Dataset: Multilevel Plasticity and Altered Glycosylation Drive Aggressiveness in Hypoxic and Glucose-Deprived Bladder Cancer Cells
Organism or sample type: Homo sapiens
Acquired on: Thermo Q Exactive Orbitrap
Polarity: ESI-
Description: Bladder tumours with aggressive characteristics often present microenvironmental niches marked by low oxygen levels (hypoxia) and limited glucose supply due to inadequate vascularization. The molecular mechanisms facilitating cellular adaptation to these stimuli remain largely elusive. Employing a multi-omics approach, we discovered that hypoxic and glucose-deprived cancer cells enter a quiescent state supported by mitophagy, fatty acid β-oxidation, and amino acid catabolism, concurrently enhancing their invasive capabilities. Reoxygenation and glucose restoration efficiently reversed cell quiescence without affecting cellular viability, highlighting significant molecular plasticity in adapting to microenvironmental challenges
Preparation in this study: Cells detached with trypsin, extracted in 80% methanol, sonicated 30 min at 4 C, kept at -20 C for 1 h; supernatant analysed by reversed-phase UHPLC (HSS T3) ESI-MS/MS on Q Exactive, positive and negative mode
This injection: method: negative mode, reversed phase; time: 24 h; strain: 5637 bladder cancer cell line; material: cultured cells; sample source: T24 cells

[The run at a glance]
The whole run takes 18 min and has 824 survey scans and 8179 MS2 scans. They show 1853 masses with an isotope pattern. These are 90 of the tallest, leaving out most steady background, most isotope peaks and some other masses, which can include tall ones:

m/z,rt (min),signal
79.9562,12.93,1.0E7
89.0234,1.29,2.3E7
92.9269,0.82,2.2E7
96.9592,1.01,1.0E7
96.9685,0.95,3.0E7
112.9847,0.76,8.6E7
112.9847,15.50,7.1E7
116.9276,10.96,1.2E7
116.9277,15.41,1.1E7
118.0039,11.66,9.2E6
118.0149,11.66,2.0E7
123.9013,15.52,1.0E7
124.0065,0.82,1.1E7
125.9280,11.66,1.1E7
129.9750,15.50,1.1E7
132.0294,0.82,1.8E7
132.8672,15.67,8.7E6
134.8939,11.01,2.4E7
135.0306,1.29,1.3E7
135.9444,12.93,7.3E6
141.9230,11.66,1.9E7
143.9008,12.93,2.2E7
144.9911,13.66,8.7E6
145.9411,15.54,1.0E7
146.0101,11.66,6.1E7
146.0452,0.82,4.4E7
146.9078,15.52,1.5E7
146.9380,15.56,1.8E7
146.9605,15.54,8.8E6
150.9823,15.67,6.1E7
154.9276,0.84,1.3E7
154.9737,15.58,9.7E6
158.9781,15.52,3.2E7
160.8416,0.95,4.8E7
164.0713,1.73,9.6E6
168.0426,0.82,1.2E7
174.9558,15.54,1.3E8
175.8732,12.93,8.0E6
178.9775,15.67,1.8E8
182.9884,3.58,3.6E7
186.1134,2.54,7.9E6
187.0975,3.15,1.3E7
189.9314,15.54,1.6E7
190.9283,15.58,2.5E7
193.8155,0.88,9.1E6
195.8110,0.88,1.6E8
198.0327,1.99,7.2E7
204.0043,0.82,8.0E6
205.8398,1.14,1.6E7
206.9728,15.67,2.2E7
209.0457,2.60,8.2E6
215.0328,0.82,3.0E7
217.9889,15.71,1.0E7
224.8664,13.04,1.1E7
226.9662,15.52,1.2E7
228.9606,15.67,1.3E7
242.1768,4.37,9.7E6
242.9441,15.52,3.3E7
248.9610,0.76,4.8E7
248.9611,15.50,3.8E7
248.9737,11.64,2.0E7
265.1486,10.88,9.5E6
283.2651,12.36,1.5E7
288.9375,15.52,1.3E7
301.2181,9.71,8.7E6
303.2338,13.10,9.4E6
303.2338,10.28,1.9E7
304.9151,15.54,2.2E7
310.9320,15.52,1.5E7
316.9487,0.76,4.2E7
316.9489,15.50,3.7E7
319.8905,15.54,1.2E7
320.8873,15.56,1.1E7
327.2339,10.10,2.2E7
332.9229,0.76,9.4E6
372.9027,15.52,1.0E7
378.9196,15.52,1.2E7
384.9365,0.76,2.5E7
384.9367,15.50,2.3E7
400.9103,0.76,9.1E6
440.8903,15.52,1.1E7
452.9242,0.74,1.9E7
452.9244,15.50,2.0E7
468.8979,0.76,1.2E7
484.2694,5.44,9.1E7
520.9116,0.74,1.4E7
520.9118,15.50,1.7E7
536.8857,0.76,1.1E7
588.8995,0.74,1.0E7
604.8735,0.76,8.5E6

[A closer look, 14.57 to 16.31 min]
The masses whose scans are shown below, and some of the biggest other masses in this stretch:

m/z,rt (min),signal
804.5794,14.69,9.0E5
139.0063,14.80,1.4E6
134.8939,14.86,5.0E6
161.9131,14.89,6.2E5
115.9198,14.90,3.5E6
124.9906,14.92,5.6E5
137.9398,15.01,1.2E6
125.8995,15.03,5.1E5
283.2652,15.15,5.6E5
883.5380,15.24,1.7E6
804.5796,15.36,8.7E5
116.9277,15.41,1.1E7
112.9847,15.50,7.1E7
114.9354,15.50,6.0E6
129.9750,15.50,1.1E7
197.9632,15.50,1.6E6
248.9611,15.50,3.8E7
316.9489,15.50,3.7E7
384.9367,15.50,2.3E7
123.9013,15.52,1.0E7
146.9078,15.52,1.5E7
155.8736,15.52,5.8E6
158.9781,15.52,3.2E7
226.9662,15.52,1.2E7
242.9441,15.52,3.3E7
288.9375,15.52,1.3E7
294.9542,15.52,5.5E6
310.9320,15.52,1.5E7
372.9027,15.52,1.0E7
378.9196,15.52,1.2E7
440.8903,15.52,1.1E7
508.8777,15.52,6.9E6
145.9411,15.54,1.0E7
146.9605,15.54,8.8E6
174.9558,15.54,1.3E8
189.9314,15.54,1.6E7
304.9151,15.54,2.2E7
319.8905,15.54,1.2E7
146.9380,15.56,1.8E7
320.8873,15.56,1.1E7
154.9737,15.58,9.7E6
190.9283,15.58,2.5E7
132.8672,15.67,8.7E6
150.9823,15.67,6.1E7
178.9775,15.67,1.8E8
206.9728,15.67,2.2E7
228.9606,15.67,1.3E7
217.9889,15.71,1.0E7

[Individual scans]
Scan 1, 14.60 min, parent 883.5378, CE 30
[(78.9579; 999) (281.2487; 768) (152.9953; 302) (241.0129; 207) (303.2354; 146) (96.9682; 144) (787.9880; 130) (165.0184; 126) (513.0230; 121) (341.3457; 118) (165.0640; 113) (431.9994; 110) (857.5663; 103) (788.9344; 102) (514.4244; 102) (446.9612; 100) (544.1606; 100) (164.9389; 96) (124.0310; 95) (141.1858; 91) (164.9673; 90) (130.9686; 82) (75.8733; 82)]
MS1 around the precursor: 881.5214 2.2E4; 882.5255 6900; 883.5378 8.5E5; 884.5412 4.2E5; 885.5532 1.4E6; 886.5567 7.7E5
Level 3: PI 18:1_20:4 | C47H81O13P | [M-H]-.
Peak formulas, by exact mass: m/z 303.2354 C20H31O2- | m/z 281.2487 C18H33O2- | m/z 241.0129 C6H10O8P-

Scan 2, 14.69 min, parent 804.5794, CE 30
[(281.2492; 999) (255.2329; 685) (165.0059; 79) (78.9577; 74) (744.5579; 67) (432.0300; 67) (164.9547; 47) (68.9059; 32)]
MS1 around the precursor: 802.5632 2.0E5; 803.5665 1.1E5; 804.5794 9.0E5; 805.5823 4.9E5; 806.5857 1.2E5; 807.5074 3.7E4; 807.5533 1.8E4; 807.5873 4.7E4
[M+HCOO]- of PC 16:0_18:1, C42H82NO8P (rule-based lipid annotation).
Peak formulas, by exact mass: m/z 744.5579 C41H79NO8P- (loss of C2H4O2) | m/z 281.2492 C18H33O2- | m/z 255.2329 C16H31O2-

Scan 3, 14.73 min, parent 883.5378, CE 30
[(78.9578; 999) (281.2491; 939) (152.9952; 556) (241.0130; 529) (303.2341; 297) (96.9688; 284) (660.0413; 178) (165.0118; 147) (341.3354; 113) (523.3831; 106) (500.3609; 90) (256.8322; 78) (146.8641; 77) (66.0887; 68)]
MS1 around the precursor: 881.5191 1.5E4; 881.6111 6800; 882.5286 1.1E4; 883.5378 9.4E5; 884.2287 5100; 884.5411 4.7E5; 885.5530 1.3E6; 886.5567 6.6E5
PI 18:1_20:4, C47H81O13P, [M-H]-; phosphatidylinositol by its class-specific fragments.
Peak formulas, by exact mass: m/z 523.3831 C34H51O4- | m/z 303.2341 C20H31O2- | m/z 281.2491 C18H33O2- | m/z 241.0130 C6H10O8P-

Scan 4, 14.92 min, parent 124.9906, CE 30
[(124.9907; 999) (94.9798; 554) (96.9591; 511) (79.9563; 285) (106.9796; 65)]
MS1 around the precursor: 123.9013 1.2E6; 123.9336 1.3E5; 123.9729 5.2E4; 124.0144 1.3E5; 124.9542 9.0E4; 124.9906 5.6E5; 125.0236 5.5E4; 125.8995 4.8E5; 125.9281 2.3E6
Reads as inorganic or metal-containing ion.

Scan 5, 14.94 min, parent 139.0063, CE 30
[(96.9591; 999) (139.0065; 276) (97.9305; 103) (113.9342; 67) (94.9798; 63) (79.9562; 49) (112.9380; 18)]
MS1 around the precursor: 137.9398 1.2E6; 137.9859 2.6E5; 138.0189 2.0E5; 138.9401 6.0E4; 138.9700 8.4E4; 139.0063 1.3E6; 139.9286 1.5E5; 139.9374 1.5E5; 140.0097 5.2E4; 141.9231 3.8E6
Ion C3H7O4S-, likely [M-H]- of C3H8O4S; structure open.

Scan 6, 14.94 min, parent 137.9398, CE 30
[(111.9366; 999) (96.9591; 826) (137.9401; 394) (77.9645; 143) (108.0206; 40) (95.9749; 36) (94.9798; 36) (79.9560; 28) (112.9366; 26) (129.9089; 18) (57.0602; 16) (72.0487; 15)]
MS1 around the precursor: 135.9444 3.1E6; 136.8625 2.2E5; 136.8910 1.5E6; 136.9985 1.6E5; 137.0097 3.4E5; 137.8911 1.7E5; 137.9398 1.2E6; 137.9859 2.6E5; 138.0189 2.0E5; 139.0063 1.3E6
Reads as inorganic or metal-containing ion.

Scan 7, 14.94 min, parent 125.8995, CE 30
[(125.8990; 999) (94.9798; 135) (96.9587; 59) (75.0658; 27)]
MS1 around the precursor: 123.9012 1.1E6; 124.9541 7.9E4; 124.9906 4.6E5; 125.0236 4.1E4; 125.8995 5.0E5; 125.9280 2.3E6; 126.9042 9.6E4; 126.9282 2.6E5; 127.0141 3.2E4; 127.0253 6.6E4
Reads as inorganic or metal-containing ion. A better scan would help confirm this. The spectrum may be mixed.

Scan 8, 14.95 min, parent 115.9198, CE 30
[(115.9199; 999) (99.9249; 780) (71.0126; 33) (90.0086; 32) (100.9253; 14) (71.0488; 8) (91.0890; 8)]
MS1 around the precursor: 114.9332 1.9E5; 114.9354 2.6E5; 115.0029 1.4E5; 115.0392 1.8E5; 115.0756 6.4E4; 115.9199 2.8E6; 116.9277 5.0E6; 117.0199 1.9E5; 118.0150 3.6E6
Reads as inorganic or metal-containing ion.

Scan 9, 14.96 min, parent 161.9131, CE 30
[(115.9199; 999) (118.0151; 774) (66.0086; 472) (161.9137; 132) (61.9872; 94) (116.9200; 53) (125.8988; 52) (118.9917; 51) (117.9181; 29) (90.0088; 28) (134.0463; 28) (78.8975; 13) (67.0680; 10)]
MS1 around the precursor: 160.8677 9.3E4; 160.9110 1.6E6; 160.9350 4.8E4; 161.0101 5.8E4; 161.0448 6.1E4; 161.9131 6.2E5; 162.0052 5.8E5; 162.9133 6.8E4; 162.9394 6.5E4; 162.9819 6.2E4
Reads as inorganic or metal-containing ion. The spectrum may be mixed.

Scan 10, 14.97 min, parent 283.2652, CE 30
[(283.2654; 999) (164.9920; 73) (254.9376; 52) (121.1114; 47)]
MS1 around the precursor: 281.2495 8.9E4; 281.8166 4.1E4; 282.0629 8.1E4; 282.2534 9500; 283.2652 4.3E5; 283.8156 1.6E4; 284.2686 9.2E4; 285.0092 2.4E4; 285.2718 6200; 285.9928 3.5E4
Ion formula probably C18H35O2-. A better scan would help confirm this.

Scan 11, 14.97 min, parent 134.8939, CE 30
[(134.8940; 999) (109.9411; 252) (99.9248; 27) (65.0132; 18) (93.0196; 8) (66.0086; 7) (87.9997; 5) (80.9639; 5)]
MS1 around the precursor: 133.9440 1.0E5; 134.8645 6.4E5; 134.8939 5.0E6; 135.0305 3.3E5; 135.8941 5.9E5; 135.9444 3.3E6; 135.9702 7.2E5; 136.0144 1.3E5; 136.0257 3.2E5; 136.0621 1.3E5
Reads as inorganic or metal-containing ion.

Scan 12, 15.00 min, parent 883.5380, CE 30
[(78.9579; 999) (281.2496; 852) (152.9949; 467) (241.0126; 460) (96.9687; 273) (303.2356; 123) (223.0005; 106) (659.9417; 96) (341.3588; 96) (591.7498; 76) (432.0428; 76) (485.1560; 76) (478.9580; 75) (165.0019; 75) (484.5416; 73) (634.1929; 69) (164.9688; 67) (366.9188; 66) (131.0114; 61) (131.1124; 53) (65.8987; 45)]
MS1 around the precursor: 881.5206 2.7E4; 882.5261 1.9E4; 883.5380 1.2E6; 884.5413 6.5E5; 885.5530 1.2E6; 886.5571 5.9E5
PI 18:1_20:4, C47H81O13P, [M-H]-; phosphatidylinositol by its class-specific fragments. Chain lengths come from the fragments; sn-positions and double-bond positions are open.
Peak formulas, by exact mass: m/z 303.2356 C20H31O2- | m/z 281.2496 C18H33O2- | m/z 241.0126 C6H10O8P- | m/z 131.0114 CH8O5P-

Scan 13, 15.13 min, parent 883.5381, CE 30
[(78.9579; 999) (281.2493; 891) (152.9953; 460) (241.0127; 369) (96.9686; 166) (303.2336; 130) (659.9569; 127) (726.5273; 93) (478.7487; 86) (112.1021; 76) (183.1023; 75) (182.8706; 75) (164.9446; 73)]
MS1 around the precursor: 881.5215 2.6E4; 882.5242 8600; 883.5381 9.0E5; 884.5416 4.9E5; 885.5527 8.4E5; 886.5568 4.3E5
Fragments are those of a phosphatidylinositol. Mass fits PI 18:1_20:4, C47H81O13P, as [M-H]-.
Peak formulas, by exact mass: m/z 303.2336 C20H31O2- | m/z 281.2493 C18H33O2- | m/z 241.0127 C6H10O8P-

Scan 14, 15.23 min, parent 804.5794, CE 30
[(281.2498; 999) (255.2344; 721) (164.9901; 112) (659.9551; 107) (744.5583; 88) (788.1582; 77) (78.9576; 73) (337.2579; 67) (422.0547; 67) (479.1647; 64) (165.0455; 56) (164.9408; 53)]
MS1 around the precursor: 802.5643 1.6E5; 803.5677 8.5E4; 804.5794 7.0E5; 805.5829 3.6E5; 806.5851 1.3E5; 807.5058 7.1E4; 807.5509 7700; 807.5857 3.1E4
Fragments are those of a phosphatidylcholine. Mass fits PC 16:0_18:1, C42H82NO8P, as [M+HCOO]-.
Peak formulas, by exact mass: m/z 744.5583 C41H79NO8P- (loss of C2H4O2) | m/z 281.2498 C18H33O2- | m/z 255.2344 C16H31O2-

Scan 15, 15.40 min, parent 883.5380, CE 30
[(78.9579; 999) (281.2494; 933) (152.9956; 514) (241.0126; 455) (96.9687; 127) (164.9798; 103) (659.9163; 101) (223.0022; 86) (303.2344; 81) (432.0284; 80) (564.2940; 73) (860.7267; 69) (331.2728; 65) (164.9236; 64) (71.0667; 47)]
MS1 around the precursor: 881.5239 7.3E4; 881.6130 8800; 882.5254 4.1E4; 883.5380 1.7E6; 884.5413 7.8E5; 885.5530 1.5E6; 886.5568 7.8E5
phosphatidylinositol; PI 18:1_20:4; C47H81O13P; [M-H]-.
Peak formulas, by exact mass: m/z 303.2344 C20H31O2- | m/z 281.2494 C18H33O2- | m/z 241.0126 C6H10O8P- | m/z 223.0022 C6H8O7P- | m/z 152.9956 C3H6O5P-

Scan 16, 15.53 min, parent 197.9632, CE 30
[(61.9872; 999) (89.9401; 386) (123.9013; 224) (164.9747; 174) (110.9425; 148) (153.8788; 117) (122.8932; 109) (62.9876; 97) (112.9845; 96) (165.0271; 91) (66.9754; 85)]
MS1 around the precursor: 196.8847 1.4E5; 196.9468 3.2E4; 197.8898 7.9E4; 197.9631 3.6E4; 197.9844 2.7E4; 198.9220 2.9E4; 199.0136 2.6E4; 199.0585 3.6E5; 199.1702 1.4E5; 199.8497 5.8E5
Reads as inorganic or metal-containing ion. The spectrum may be mixed.

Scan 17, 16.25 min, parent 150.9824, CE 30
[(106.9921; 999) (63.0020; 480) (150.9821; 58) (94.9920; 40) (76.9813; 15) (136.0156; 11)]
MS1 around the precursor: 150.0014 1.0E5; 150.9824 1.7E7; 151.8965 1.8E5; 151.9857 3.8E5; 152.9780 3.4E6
Ion formula probably C2H3N2O4S-.

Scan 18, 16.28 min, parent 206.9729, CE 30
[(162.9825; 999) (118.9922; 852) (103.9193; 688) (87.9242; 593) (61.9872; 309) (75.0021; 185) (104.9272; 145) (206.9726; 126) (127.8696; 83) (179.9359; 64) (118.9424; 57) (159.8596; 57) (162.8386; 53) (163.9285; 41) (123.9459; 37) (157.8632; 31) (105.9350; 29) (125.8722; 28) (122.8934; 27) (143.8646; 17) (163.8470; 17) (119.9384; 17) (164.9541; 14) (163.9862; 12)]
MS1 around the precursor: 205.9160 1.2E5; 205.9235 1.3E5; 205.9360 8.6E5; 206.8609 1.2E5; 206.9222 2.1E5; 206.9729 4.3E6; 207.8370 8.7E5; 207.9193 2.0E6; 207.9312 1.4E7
Reads as inorganic or metal-containing ion.

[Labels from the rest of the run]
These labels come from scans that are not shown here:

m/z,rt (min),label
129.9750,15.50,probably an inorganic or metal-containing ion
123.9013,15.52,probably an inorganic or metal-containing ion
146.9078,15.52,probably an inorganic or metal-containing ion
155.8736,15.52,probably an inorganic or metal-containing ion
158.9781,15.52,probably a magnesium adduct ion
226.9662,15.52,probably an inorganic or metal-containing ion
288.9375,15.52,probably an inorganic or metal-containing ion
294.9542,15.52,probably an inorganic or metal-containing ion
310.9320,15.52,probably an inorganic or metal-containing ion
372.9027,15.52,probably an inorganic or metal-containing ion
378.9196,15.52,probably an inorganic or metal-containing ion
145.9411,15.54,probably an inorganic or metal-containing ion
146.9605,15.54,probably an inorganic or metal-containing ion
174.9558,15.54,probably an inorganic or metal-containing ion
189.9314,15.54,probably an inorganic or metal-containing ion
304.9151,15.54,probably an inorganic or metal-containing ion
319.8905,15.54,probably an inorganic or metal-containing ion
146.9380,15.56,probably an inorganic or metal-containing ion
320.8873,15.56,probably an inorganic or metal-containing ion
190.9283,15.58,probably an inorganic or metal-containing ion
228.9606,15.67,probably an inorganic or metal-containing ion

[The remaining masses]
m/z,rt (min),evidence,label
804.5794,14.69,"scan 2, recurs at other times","PC 16:0_18:1, C42H82NO8P [M+HCOO]- (perhaps background, or a peak's tail)"
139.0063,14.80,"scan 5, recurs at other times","probably C3H8O4S [M-H]- (perhaps background, or a peak's tail)"
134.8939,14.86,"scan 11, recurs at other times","probably an inorganic or metal-containing ion (perhaps background, or a peak's tail)"
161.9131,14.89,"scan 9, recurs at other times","probably an inorganic or metal-containing ion (perhaps background, or a peak's tail)"
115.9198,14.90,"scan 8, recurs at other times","probably an inorganic or metal-containing ion (perhaps background, or a peak's tail)"
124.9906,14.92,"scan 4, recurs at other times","probably an inorganic or metal-containing ion (perhaps background, or a peak's tail)"
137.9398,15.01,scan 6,probably an inorganic or metal-containing ion
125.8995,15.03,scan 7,probably an inorganic or metal-containing ion
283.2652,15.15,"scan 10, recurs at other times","tentatively C18H35O2- (perhaps background, or a peak's tail)"
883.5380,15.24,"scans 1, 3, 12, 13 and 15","PI 18:1_20:4, C47H81O13P [M-H]-"
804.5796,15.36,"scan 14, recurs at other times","PC 16:0_18:1, C42H82NO8P [M+HCOO]- (perhaps background, or a peak's tail)"
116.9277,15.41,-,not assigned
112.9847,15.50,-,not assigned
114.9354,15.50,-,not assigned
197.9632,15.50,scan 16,probably an inorganic or metal-containing ion
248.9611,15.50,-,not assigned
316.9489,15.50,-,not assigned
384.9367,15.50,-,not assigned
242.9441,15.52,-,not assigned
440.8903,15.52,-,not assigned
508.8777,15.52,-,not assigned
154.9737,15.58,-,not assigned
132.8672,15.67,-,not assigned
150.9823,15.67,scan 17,tentatively C2H3N2O4S-
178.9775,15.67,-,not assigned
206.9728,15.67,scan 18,probably an inorganic or metal-containing ion
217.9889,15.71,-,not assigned